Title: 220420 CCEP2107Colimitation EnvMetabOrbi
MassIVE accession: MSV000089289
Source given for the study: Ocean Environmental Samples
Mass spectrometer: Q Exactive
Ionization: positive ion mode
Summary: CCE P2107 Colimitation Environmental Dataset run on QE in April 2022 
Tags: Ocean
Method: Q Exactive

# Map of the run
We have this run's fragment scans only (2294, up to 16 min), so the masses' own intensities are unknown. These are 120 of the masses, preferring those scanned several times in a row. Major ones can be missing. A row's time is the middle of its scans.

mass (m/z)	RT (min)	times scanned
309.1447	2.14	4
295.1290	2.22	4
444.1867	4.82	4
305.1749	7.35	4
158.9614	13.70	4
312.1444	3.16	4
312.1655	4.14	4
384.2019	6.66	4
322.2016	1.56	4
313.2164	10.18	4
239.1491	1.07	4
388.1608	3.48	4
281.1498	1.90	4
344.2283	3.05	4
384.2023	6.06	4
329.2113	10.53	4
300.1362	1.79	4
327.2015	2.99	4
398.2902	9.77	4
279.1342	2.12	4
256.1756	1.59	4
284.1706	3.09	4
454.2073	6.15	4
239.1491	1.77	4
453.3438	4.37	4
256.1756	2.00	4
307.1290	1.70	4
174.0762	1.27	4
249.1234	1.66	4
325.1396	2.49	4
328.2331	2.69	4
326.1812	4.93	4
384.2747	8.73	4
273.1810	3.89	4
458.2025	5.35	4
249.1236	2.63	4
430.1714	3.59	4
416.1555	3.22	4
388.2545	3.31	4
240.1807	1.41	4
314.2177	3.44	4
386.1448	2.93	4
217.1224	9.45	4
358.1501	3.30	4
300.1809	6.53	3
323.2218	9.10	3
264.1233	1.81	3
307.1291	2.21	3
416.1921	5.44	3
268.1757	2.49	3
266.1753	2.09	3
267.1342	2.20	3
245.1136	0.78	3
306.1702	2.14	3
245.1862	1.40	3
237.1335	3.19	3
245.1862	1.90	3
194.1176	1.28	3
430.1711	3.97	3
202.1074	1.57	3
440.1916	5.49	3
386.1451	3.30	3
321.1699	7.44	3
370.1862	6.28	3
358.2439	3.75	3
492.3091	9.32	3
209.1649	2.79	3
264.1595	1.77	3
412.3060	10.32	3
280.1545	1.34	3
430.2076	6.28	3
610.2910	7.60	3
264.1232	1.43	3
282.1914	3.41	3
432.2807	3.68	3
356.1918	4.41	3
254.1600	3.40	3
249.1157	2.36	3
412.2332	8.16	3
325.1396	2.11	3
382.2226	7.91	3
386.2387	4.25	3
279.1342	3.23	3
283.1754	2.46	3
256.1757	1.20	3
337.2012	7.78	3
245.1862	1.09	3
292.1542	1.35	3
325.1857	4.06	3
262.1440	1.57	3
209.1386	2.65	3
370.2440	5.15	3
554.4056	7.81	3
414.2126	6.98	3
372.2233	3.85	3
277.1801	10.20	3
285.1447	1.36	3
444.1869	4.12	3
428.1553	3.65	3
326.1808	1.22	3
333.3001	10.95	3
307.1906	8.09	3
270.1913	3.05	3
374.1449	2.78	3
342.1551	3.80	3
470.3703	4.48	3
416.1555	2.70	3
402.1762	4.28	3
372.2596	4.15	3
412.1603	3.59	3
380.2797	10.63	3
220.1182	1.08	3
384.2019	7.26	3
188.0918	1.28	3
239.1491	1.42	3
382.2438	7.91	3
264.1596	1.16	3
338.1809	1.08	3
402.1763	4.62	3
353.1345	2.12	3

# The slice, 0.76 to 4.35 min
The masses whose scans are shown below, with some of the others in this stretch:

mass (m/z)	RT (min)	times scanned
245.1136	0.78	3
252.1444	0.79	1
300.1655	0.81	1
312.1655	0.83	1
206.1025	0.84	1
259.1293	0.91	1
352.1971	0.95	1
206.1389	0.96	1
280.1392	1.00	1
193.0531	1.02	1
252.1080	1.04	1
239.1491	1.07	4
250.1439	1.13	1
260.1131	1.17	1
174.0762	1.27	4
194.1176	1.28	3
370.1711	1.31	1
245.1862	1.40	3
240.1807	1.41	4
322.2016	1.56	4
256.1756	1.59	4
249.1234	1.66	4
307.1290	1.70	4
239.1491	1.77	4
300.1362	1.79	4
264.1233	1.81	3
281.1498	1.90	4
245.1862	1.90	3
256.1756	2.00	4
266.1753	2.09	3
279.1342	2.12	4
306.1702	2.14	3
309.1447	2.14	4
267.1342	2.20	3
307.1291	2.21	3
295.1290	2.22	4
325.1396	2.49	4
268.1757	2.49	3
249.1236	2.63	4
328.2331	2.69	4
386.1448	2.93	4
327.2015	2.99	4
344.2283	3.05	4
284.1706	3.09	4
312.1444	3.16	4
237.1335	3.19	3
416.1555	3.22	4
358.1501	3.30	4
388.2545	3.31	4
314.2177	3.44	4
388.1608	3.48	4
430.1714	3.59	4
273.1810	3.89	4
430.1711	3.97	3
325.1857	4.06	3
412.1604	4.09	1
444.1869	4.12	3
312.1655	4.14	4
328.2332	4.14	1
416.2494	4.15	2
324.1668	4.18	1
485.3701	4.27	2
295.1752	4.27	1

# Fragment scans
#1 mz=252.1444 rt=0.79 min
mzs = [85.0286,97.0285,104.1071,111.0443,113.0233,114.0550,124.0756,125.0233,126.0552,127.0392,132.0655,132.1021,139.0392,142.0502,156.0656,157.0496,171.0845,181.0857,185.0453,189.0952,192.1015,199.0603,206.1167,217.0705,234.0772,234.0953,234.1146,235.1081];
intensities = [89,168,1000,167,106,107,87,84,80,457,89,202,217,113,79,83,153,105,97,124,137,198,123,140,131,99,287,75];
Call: Likely formula C10H22NO6 ([M]+, ion C10H22NO6+). This scan alone may not settle the call.
Assigned peaks:
- 85.0286: C4H5O2+
- 97.0285: C5H5O2+
- 104.1071: C5H14NO+ (loss of C5H8O5)
- 111.0443: C6H7O2+
- 113.0233: C5H5O3+
- 114.0550: C5H8NO2+
- 124.0756: C7H10NO+
- 125.0233: C6H5O3+
- 126.0552: C6H8NO2+
- 127.0392: C6H7O3+
- 132.0655: C5H10NO3+ (loss of C5H12O3)
- 132.1021: C6H14NO2+ (loss of C4H8O4)
- 139.0392: C7H7O3+
- 156.0656: C7H10NO3+
- 157.0496: C7H9O4+
- 181.0857: C10H13O3+
Ranked candidates for C10H22NO6 [M]+:
- C[N+](C)(C)CCOC(=O)C(O)C(O)C(O)CO (in silico) 14%
- not listed 86%

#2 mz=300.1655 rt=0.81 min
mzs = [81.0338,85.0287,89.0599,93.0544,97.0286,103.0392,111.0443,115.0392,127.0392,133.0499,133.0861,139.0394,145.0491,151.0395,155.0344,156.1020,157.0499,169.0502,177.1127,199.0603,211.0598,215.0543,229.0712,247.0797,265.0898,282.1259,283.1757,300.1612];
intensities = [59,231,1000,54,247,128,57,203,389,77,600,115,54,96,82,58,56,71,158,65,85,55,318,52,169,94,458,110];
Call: Ion formula probably C11H26NO8+. This spectrum alone may not be enough to confirm it.
Assigned peaks:
- 81.0338: C5H5O+
- 85.0287: C4H5O2+
- 89.0599: C4H9O2+
- 93.0544: C3H9O3+
- 97.0286: C5H5O2+
- 103.0392: C4H7O3+
- 111.0443: C6H7O2+
- 115.0392: C5H7O3+
- 127.0392: C6H7O3+
- 133.0499: C5H9O4+
- 133.0861: C6H13O3+ (loss of C5H13NO5)
- 139.0394: C7H7O3+
- 145.0491: C6H9O4+
- 151.0395: C8H7O3+
- 155.0344: C7H7O4+
- 156.1020: C8H14NO2+
- 157.0499: C7H9O4+
- 169.0502: C8H9O4+
- 177.1127: C8H17O4+ (loss of C3H9NO4)
Ranked candidates for C11H22O8 [M+NH4]+:
- COCCOCCOC1OC(CO)C(O)C(O)C1O (in silico) 10%
- not listed 90%

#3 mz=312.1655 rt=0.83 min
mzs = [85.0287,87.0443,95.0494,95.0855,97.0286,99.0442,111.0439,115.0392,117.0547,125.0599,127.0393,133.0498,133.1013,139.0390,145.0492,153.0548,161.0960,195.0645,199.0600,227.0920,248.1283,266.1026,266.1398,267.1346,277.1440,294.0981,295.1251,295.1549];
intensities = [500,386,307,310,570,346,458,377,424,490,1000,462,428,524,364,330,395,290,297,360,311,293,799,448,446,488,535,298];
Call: Ion formula C12H26NO8+; adduct and structure open. Another ion of the same compound would help confirm this.
Assigned peaks:
- 85.0287: C4H5O2+
- 87.0443: C4H7O2+
- 95.0494: C6H7O+
- 95.0855: C7H11+
- 97.0286: C5H5O2+
- 99.0442: C5H7O2+
- 111.0439: C6H7O2+
- 115.0392: C5H7O3+
- 117.0547: C5H9O3+ (loss of C7H17NO5)
- 125.0599: C7H9O2+
- 127.0393: C6H7O3+
- 133.0498: C5H9O4+ (loss of C7H17NO4)
- 133.1013: C10H13+
- 139.0390: C7H7O3+
- 145.0492: C6H9O4+
- 153.0548: C8H9O3+
- 161.0960: C11H13O+
- 195.0645: C10H11O4+
- 199.0600: C9H11O5+
- 227.0920: C11H15O5+

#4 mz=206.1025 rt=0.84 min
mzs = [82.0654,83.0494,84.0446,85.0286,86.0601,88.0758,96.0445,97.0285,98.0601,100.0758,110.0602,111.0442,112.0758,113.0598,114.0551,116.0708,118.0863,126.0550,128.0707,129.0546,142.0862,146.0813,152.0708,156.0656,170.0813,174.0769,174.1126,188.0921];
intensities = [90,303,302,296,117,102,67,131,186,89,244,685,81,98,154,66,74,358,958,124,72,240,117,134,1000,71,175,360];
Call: Likely formula C8H15NO5 ([M+H]+, ion C8H16NO5+).
Assigned peaks:
- 82.0654: C5H8N+ (loss of C3H8O5)
- 83.0494: C5H7O+ (loss of C3H9NO4)
- 84.0446: C4H6NO+ (loss of C4H10O4)
- 85.0286: C4H5O2+ (loss of C4H11NO3)
- 86.0601: C4H8NO+ (loss of C4H8O4)
- 88.0758: C4H10NO+ (loss of C4H6O4)
- 96.0445: C5H6NO+
- 97.0285: C5H5O2+
- 98.0601: C5H8NO+ (loss of C3H8O4)
- 100.0758: C5H10NO+ (loss of C3H6O4)
- 110.0602: C6H8NO+
- 111.0442: C6H7O2+
- 112.0758: C6H10NO+ (loss of C2H6O4)
- 113.0598: C6H9O2+ (loss of C2H7NO3)
- 114.0551: C5H8NO2+ (loss of C3H8O3)
- 116.0708: C5H10NO2+ (loss of C3H6O3)
- 118.0863: C5H12NO2+ (loss of C3H4O3)
- 126.0550: C6H8NO2+
- 128.0707: C6H10NO2+ (loss of C2H6O3)
- 129.0546: C6H9O3+ (loss of C2H7NO2)
- 142.0862: C7H12NO2+ (loss of CH2O2 + H2O)
- 146.0813: C6H12NO3+ (loss of C2H4O2)
- 152.0708: C8H10NO2+ (loss of 3 H2O)
- 156.0656: C7H10NO3+
- 170.0813: C8H12NO3+ (loss of 2 H2O)
- 174.0769: C7H12NO4+ (loss of CH4O)
- 188.0921: C8H14NO4+ (loss of H2O)

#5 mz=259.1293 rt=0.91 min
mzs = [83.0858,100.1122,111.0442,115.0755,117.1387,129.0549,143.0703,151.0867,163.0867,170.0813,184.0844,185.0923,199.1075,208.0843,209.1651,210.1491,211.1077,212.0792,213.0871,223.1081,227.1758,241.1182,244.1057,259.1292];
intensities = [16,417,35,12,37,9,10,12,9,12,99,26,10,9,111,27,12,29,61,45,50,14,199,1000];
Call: Likely formula C11H18N2O5 ([M+H]+, ion C11H19N2O5+).
Assigned peaks:
- 100.1122: C6H14N+ (loss of C5H5NO5)
- 111.0442: C6H7O2+ (loss of C5H12N2O3)
- 184.0844: C8H12N2O3+•
- 185.0923: C8H13N2O3+ (loss of C3H6O2)
- 213.0871: C9H13N2O4+ (loss of C2H6O)
- 223.1081: C11H15N2O3+ (loss of 2 H2O)
- 244.1057: C10H16N2O5+•
- 259.1292: C11H19N2O5+ (precursor)
Ranked candidates for C11H18N2O5 [M+H]+:
- COC1=C(NC=C(O)CO)CC(O)(CO)CC1=N (in silico) 7%
- aplysiapalythine C, CN=C1CC(O)(CO)CC(NCC(=O)O)=C1OC 4%
- not listed 89%

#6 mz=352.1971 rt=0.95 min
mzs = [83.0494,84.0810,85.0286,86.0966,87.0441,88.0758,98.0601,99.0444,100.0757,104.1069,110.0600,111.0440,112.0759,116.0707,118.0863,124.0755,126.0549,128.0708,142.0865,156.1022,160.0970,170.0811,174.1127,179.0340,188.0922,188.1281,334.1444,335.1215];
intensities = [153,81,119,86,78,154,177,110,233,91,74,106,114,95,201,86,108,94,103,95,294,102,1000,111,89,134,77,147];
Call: Candidate ion formulas, none certain: C15H30NO8+ 0.80. If C15H30NO8+: peaks explained: 188.1281 C9H18NO3+, 188.0922 C8H14NO4+, 179.0340 C9H7O4+, 174.1127 C8H16NO3+, 170.0811 C8H12NO3+, 160.0970 C7H14NO3+, 156.1022 C8H14NO2+, 111.0440 C6H7O2+, 99.0444 C5H7O2+, 87.0441 C4H7O2+, 85.0286 C4H5O2+, 83.0494 C5H7O+.

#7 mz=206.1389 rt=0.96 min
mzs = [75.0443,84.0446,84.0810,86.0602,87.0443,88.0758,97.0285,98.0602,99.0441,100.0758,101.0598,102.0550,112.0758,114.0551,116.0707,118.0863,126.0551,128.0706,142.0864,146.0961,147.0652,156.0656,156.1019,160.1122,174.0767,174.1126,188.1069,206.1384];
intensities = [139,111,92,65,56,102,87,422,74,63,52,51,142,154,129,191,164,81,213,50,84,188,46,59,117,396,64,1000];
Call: Ion formula C9H20NO4+; adduct and structure open.
Assigned peaks:
- 75.0443: C3H7O2+ (loss of C6H13NO2)
- 84.0446: C4H6NO+
- 84.0810: C5H10N+ (loss of C4H10O4)
- 86.0602: C4H8NO+ (loss of C5H12O3)
- 87.0443: C4H7O2+ (loss of C5H13NO2)
- 88.0758: C4H10NO+ (loss of C5H10O3)
- 97.0285: C5H5O2+
- 98.0602: C5H8NO+
- 99.0441: C5H7O2+
- 100.0758: C5H10NO+ (loss of C4H10O3)
- 101.0598: C5H9O2+ (loss of C4H11NO2)
- 102.0550: C4H8NO2+ (loss of C5H12O2)
- 112.0758: C6H10NO+
- 116.0707: C5H10NO2+ (loss of C4H10O2)
- 118.0863: C5H12NO2+ (loss of C4H8O2)
- 126.0551: C6H8NO2+
- 128.0706: C6H10NO2+
- 142.0864: C7H12NO2+
- 147.0652: C6H11O4+ (loss of C3H9N)
- 156.1019: C8H14NO2+
- 174.1126: C8H16NO3+ (loss of CH4O)
- 206.1384: C9H20NO4+ (precursor)

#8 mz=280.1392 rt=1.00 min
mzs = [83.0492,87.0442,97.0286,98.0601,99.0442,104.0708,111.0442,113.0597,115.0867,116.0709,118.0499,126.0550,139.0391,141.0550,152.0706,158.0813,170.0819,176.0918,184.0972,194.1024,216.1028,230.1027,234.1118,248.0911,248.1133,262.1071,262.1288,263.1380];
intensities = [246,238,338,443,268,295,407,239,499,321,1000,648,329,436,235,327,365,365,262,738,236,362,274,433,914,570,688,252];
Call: Likely formula C11H21NO7 ([M+H]+, ion C11H22NO7+).
Assigned peaks:
- 83.0492: C5H7O+ (loss of C6H15NO6)
- 87.0442: C4H7O2+ (loss of C7H15NO5)
- 97.0286: C5H5O2+
- 98.0601: C5H8NO+ (loss of C6H14O6)
- 99.0442: C5H7O2+ (loss of C6H15NO5)
- 104.0708: C4H10NO2+ (loss of C7H12O5)
- 111.0442: C6H7O2+
- 113.0597: C6H9O2+ (loss of C5H13NO5)
- 116.0709: C5H10NO2+ (loss of C6H12O5)
- 118.0499: C4H8NO3+ (loss of C7H14O4)
- 126.0550: C6H8NO2+
- 139.0391: C7H7O3+
- 141.0550: C7H9O3+
- 152.0706: C8H10NO2+
- 158.0813: C7H12NO3+ (loss of C4H10O4)
- 170.0819: C8H12NO3+
- 176.0918: C7H14NO4+ (loss of C4H8O3)
- 184.0972: C9H14NO3+
- 194.1024: C7H16NO5+ (loss of C4H6O2)
- 230.1027: C10H16NO5+
- 248.1133: C10H18NO6+ (loss of CH4O)
- 262.1288: C11H20NO6+ (loss of H2O)

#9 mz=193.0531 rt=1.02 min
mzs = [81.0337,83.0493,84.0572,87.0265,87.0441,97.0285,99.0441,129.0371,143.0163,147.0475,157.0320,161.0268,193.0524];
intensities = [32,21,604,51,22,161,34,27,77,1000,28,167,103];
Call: Likely formula C7H12O4S ([M+H]+, ion C7H13O4S+).
Assigned peaks:
- 87.0265: C4H7S+ (loss of C3H6O4)
- 97.0285: C5H5O2+
- 143.0163: C6H7O2S+
- 147.0475: C6H11O2S+ (loss of CH2O2)
- 161.0268: C6H9O3S+ (loss of CH4O)
- 193.0524: C7H13O4S+ (precursor)

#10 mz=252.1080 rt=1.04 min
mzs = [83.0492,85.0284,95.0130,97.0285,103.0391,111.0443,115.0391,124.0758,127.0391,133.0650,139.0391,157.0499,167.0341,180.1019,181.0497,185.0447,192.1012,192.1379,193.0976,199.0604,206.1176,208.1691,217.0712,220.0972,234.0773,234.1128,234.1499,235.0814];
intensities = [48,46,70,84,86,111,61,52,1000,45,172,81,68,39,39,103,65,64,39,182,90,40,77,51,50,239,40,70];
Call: Likely formula C9H14O7 ([M+NH4]+, ion C9H18NO7+).
Assigned peaks:
- 83.0492: C5H7O+ (loss of C4H11NO6)
- 85.0284: C4H5O2+ (loss of C5H13NO5)
- 95.0130: C5H3O2+
- 97.0285: C5H5O2+
- 103.0391: C4H7O3+ (loss of C5H11NO4)
- 111.0443: C6H7O2+
- 115.0391: C5H7O3+ (loss of C4H11NO4)
- 127.0391: C6H7O3+
- 139.0391: C7H7O3+
- 157.0499: C7H9O4+
- 167.0341: C8H7O4+
- 185.0447: C8H9O5+
- 199.0604: C9H11O5+ (loss of 2 H2O + NH3)
- 217.0712: C9H13O6+ (loss of H2O + NH3)
- 235.0814: C9H15O7+ (loss of NH3)

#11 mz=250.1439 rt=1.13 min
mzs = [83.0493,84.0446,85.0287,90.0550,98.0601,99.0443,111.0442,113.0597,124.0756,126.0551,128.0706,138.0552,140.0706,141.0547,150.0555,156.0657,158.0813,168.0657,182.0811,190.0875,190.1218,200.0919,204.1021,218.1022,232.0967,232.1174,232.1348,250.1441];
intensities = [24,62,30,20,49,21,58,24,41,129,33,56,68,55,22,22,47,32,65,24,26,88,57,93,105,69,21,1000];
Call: Ion formula C14H20NO3+; adduct and structure open.
Assigned peaks:
- 83.0493: C5H7O+ (loss of C9H13NO2)
- 84.0446: C4H6NO+ (loss of C10H14O2)
- 85.0287: C4H5O2+ (loss of C10H15NO)
- 90.0550: C3H8NO2+ (loss of C11H12O)
- 98.0601: C5H8NO+ (loss of C9H12O2)
- 99.0443: C5H7O2+ (loss of C9H13NO)
- 111.0442: C6H7O2+ (loss of C8H13NO)
- 113.0597: C6H9O2+ (loss of C8H11NO)
- 124.0756: C7H10NO+ (loss of C7H10O2)
- 126.0551: C6H8NO2+ (loss of C8H12O)
- 128.0706: C6H10NO2+ (loss of C8H10O)
- 138.0552: C7H8NO2+ (loss of C7H12O)
- 140.0706: C7H10NO2+ (loss of C7H10O)
- 141.0547: C7H9O3+ (loss of C7H11N)
- 150.0555: C8H8NO2+ (loss of C6H12O)
- 156.0657: C7H10NO3+ (loss of C7H10)
- 158.0813: C7H12NO3+ (loss of C7H8)
- 168.0657: C8H10NO3+ (loss of C6H10)
- 182.0811: C9H12NO3+ (loss of C5H8)
- 190.1218: C12H16NO+ (loss of C2H4O2)
- 204.1021: C12H14NO2+ (loss of C2H6O)
- 250.1441: C14H20NO3+ (precursor)

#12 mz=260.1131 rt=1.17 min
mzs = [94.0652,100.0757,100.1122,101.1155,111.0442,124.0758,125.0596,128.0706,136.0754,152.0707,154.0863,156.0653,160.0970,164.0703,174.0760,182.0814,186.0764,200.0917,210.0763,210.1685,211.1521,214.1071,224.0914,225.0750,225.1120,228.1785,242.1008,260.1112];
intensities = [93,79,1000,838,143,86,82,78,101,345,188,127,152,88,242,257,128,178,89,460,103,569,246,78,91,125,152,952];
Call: Likely formula C11H17NO6 ([M+H]+, ion C11H18NO6+). Class: Carboxylic acids and derivatives. This scan alone may not settle the call.
Assigned peaks:
- 94.0652: C6H8N+ (loss of C5H10O6)
- 100.0757: C5H10NO+ (loss of C6H8O5)
- 100.1122: C6H14N+ (loss of C5H4O6)
- 111.0442: C6H7O2+ (loss of C5H11NO4)
- 124.0758: C7H10NO+ (loss of C4H8O5)
- 125.0596: C7H9O2+ (loss of C4H9NO4)
- 128.0706: C6H10NO2+ (loss of C5H8O4)
- 136.0754: C8H10NO+ (loss of C3H8O5)
- 152.0707: C8H10NO2+ (loss of C3H8O4)
- 154.0863: C8H12NO2+ (loss of C3H6O4)
- 156.0653: C7H10NO3+ (loss of C4H8O3)
- 160.0970: C7H14NO3+ (loss of C4H4O3)
- 164.0703: C9H10NO2+
- 174.0760: C7H12NO4+ (loss of C4H6O2)
- 182.0814: C9H12NO3+ (loss of C2H6O3)
- 186.0764: C8H12NO4+ (loss of C3H6O2)
- 200.0917: C9H14NO4+ (loss of C2H4O2)
- 210.0763: C10H12NO4+
- 214.1071: C10H16NO4+ (loss of CH2O2)
- 224.0914: C11H14NO4+ (loss of 2 H2O)
- 225.0750: C11H13O5+ (loss of H2O + NH3)
- 260.1112: C11H18NO6+ (precursor)

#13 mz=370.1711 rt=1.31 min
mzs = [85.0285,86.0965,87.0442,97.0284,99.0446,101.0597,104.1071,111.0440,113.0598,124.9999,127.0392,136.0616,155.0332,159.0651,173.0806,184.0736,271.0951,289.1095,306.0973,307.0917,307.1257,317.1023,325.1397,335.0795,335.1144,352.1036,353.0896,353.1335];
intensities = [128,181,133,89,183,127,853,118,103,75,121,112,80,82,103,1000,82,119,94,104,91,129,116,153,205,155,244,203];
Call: Low-mass fragments fit 159.0651 C7H11O4+, 136.0616 C5H6N5+, 127.0392 C6H7O3+, 113.0598 C6H9O2+, 111.0440 C6H7O2+, 104.1071 C5H14NO+, 101.0597 C5H9O2+, 97.0284 C5H5O2+, 87.0442 C4H7O2+, 86.0965 C5H12N+, 85.0285 C4H5O2+.

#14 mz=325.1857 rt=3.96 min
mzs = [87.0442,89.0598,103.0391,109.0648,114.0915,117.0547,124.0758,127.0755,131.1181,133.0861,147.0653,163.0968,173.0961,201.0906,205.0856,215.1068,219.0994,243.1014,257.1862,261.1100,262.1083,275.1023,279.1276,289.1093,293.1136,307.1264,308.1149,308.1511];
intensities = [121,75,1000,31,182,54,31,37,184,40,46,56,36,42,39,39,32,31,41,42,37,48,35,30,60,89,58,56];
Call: Ion formula probably C14H29O8+.
Assigned peaks:
- 87.0442: C4H7O2+
- 89.0598: C4H9O2+
- 103.0391: C4H7O3+
- 117.0547: C5H9O3+
- 147.0653: C6H11O4+ (loss of C8H18O4)
- 163.0968: C7H15O4+ (loss of C7H14O4)

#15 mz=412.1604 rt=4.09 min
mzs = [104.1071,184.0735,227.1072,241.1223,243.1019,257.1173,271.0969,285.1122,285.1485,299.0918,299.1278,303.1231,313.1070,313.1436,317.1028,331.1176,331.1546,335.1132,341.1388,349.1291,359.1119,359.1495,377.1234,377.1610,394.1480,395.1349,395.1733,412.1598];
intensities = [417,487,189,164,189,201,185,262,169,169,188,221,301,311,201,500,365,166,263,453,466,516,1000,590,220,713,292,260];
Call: Mass differences fit NH3 to 395.1349, H2O + NH3 to 377.1234. Low-mass fragments fit 104.1071 C5H14NO+.

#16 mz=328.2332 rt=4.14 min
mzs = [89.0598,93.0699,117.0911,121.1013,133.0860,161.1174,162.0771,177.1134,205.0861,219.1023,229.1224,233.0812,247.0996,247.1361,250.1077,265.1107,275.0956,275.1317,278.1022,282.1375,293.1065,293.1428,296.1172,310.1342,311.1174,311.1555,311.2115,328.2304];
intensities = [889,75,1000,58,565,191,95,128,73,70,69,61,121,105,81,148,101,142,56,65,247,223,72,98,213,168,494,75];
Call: Likely formula C14H30O7 ([M+NH4]+, ion C14H34NO7+). This scan alone may not settle the call.
Assigned peaks:
- 89.0598: C4H9O2+
- 93.0699: C7H9+
- 117.0911: C6H13O2+
- 121.1013: C9H13+
- 133.0860: C6H13O3+
- 161.1174: C8H17O3+
- 162.0771: C6H12NO4+
- 328.2304: C14H34NO7+ (precursor)
Ranked candidates for C14H30O7 [M+NH4]+:
- CCOCCOCCOCCOCCOCCOCCO 47%
- not listed 53%

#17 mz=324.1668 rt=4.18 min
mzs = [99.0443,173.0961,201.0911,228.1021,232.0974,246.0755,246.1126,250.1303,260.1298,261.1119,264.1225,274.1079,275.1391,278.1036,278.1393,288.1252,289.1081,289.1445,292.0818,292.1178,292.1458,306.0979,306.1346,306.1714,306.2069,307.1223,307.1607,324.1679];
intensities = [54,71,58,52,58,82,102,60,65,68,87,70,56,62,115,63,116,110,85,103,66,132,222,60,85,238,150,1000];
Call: Reads as calcium adduct ion (CaC16H30NOS+).

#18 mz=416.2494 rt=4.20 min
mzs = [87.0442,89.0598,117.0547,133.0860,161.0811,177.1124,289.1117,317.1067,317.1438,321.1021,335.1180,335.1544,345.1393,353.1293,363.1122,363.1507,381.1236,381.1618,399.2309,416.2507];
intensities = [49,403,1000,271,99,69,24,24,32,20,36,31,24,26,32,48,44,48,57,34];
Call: [M+NH4]+ of C17H34O10; a weak lead is COC(=O)COCCOCCOCCOCCOCCOCCOCCO or something close to it. Class: Carboxylic acids and derivatives.
Assigned peaks:
- 87.0442: C4H7O2+
- 89.0598: C4H9O2+
- 117.0547: C5H9O3+
- 133.0860: C6H13O3+
- 161.0811: C7H13O4+
- 177.1124: C8H17O4+
- 416.2507: C17H38NO10+ (precursor)
Ranked candidates for C17H34O10 [M+NH4]+:
- COC(=O)COCCOCCOCCOCCOCCOCCOCCO 38%
- not listed 62%

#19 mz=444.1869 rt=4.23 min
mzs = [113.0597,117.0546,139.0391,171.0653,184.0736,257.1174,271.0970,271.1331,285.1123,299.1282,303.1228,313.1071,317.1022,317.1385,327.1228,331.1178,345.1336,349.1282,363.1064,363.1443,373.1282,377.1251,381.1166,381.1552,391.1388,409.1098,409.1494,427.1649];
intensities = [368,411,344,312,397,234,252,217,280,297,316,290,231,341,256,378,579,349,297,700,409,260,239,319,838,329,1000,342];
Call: Mass differences fit H2O + NH3 to 409.1494. Candidate ion formulas, none certain: C20H30NO10+ 0.70. The first would be C20H26O10 as [M+NH4]+. If C20H30NO10+: assigned product ions: 409.1494 C20H25O9+, 391.1388 C20H23O8+, 381.1552 C19H25O8+, 373.1282 C20H21O7+, 363.1443 C19H23O7+, 349.1282 C18H21O7+, 345.1336 C19H21O6+, 331.1178 C18H19O6+, 327.1228 C19H19O5+, 317.1385 C18H21O5+, 317.1022 C17H17O6+, 313.1071 C18H17O5+, 303.1228 C17H19O5+, 299.1282 C18H19O4+, 285.1123 C17H17O4+, 271.1331 C17H19O3+, 171.0653 C8H11O4+, 139.0391 C7H7O3+, 117.0546 C5H9O3+, 113.0597 C6H9O2+.

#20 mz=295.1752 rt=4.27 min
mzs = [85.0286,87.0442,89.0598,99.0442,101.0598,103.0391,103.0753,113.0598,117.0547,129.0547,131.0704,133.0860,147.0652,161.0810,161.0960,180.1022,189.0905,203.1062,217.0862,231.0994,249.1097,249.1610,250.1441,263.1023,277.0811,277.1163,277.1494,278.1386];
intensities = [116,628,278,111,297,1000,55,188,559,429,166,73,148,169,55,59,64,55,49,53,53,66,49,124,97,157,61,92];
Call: Ion formula probably C13H27O7+.
Assigned peaks:
- 85.0286: C4H5O2+
- 87.0442: C4H7O2+
- 89.0598: C4H9O2+
- 99.0442: C5H7O2+
- 101.0598: C5H9O2+ (loss of C8H18O5)
- 103.0391: C4H7O3+ (loss of C9H20O4)
- 103.0753: C5H11O2+ (loss of C8H16O5)
- 113.0598: C6H9O2+
- 117.0547: C5H9O3+ (loss of C8H18O4)
- 129.0547: C6H9O3+
- 131.0704: C6H11O3+ (loss of C7H16O4)
- 133.0860: C6H13O3+ (loss of C7H14O4)
- 147.0652: C6H11O4+ (loss of C7H16O3)
- 161.0810: C7H13O4+ (loss of C6H14O3)
- 161.0960: C11H13O+

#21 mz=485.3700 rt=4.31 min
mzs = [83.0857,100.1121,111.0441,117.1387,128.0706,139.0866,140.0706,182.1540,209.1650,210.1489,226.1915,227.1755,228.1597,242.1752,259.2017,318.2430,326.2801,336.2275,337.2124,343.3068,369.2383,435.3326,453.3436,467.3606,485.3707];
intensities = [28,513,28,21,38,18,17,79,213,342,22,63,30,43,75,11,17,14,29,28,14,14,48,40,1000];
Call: Likely formula C25H48N4O5 ([M+H]+, ion C25H49N4O5+). Class: Carboxylic acids and derivatives.
Assigned peaks:
- 83.0857: C6H11+
- 100.1121: C6H14N+
- 111.0441: C6H7O2+
- 117.1387: C6H17N2+
- 128.0706: C6H10NO2+
- 182.1540: C11H20NO+
- 209.1650: C12H21N2O+
- 210.1489: C12H20NO2+
- 226.1915: C12H24N3O+
- 227.1755: C12H23N2O2+
- 228.1597: C12H22NO3+
- 242.1752: C13H24NO3+
- 259.2017: C13H27N2O3+
- 343.3068: C18H39N4O2+ (loss of C7H10O3)
- 453.3436: C24H45N4O4+ (loss of CH4O)
- 467.3606: C25H47N4O4+ (loss of H2O)
- 485.3707: C25H49N4O5+ (precursor)

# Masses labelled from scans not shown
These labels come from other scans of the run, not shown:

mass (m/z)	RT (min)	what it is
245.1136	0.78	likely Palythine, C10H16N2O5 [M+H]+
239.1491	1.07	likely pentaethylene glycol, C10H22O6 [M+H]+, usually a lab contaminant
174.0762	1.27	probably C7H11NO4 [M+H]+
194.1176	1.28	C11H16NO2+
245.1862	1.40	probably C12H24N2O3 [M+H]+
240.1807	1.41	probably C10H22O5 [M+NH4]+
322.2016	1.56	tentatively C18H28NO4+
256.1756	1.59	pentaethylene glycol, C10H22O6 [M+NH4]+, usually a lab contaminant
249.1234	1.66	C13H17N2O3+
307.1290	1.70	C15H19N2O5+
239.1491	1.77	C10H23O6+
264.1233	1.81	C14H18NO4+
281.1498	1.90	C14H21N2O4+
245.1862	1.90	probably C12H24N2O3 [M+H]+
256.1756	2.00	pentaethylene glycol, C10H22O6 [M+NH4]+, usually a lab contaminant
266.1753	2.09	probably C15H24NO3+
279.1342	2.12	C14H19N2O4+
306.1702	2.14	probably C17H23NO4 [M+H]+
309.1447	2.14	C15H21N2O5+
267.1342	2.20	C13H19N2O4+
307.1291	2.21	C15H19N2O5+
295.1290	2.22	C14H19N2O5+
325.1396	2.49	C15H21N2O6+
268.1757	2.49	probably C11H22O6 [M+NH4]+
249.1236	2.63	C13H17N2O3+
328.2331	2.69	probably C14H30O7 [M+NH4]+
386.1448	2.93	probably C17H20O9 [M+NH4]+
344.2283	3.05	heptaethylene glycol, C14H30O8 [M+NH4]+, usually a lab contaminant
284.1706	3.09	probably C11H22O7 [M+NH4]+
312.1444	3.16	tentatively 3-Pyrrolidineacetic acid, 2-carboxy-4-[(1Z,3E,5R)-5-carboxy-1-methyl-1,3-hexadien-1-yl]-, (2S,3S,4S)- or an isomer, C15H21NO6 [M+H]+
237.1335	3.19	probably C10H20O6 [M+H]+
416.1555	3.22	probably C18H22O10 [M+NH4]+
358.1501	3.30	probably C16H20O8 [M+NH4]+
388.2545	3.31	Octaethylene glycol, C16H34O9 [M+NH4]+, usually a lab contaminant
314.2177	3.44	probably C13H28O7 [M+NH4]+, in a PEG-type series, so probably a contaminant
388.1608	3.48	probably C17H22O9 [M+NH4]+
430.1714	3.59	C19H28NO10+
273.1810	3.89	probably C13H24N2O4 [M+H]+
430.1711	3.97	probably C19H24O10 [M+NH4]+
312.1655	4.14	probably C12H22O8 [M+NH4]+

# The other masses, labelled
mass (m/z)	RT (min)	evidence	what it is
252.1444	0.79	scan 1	probably C10H22NO6 [M]+
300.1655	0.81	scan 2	tentatively C11H26NO8+
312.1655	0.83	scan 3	probably C12H26NO8+
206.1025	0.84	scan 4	probably C8H15NO5 [M+H]+
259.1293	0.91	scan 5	probably C11H18N2O5 [M+H]+
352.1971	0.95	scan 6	unknown
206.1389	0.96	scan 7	C9H20NO4+
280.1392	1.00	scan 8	probably C11H21NO7 [M+H]+
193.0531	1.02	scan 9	probably C7H12O4S [M+H]+
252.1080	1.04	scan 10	probably C9H14O7 [M+NH4]+
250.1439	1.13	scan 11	C14H20NO3+
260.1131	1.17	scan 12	probably C11H17NO6 [M+H]+
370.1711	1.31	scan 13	unknown
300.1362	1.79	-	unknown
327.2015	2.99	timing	probably [M+H]+ of the molecule that gives 344.2283 (heptaethylene glycol), usually a lab contaminant
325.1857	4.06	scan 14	tentatively C14H29O8+
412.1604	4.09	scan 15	unknown
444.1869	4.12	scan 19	unknown
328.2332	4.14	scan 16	probably C14H30O7 [M+NH4]+
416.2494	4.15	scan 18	tentatively COC(=O)COCCOCCOCCOCCOCCOCCOCCO or an isomer, C17H34O10 [M+NH4]+, usually a lab contaminant
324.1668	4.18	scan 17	probably a calcium adduct ion
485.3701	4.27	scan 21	probably C25H48N4O5 [M+H]+
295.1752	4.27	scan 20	tentatively C13H27O7+

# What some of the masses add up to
- At 3.05 min, 2 masses probably come from one molecule, heptaethylene glycol (C14H30O8), usually a lab contaminant: 344.2283 [M+NH4]+ and 327.2015 [M+H]+.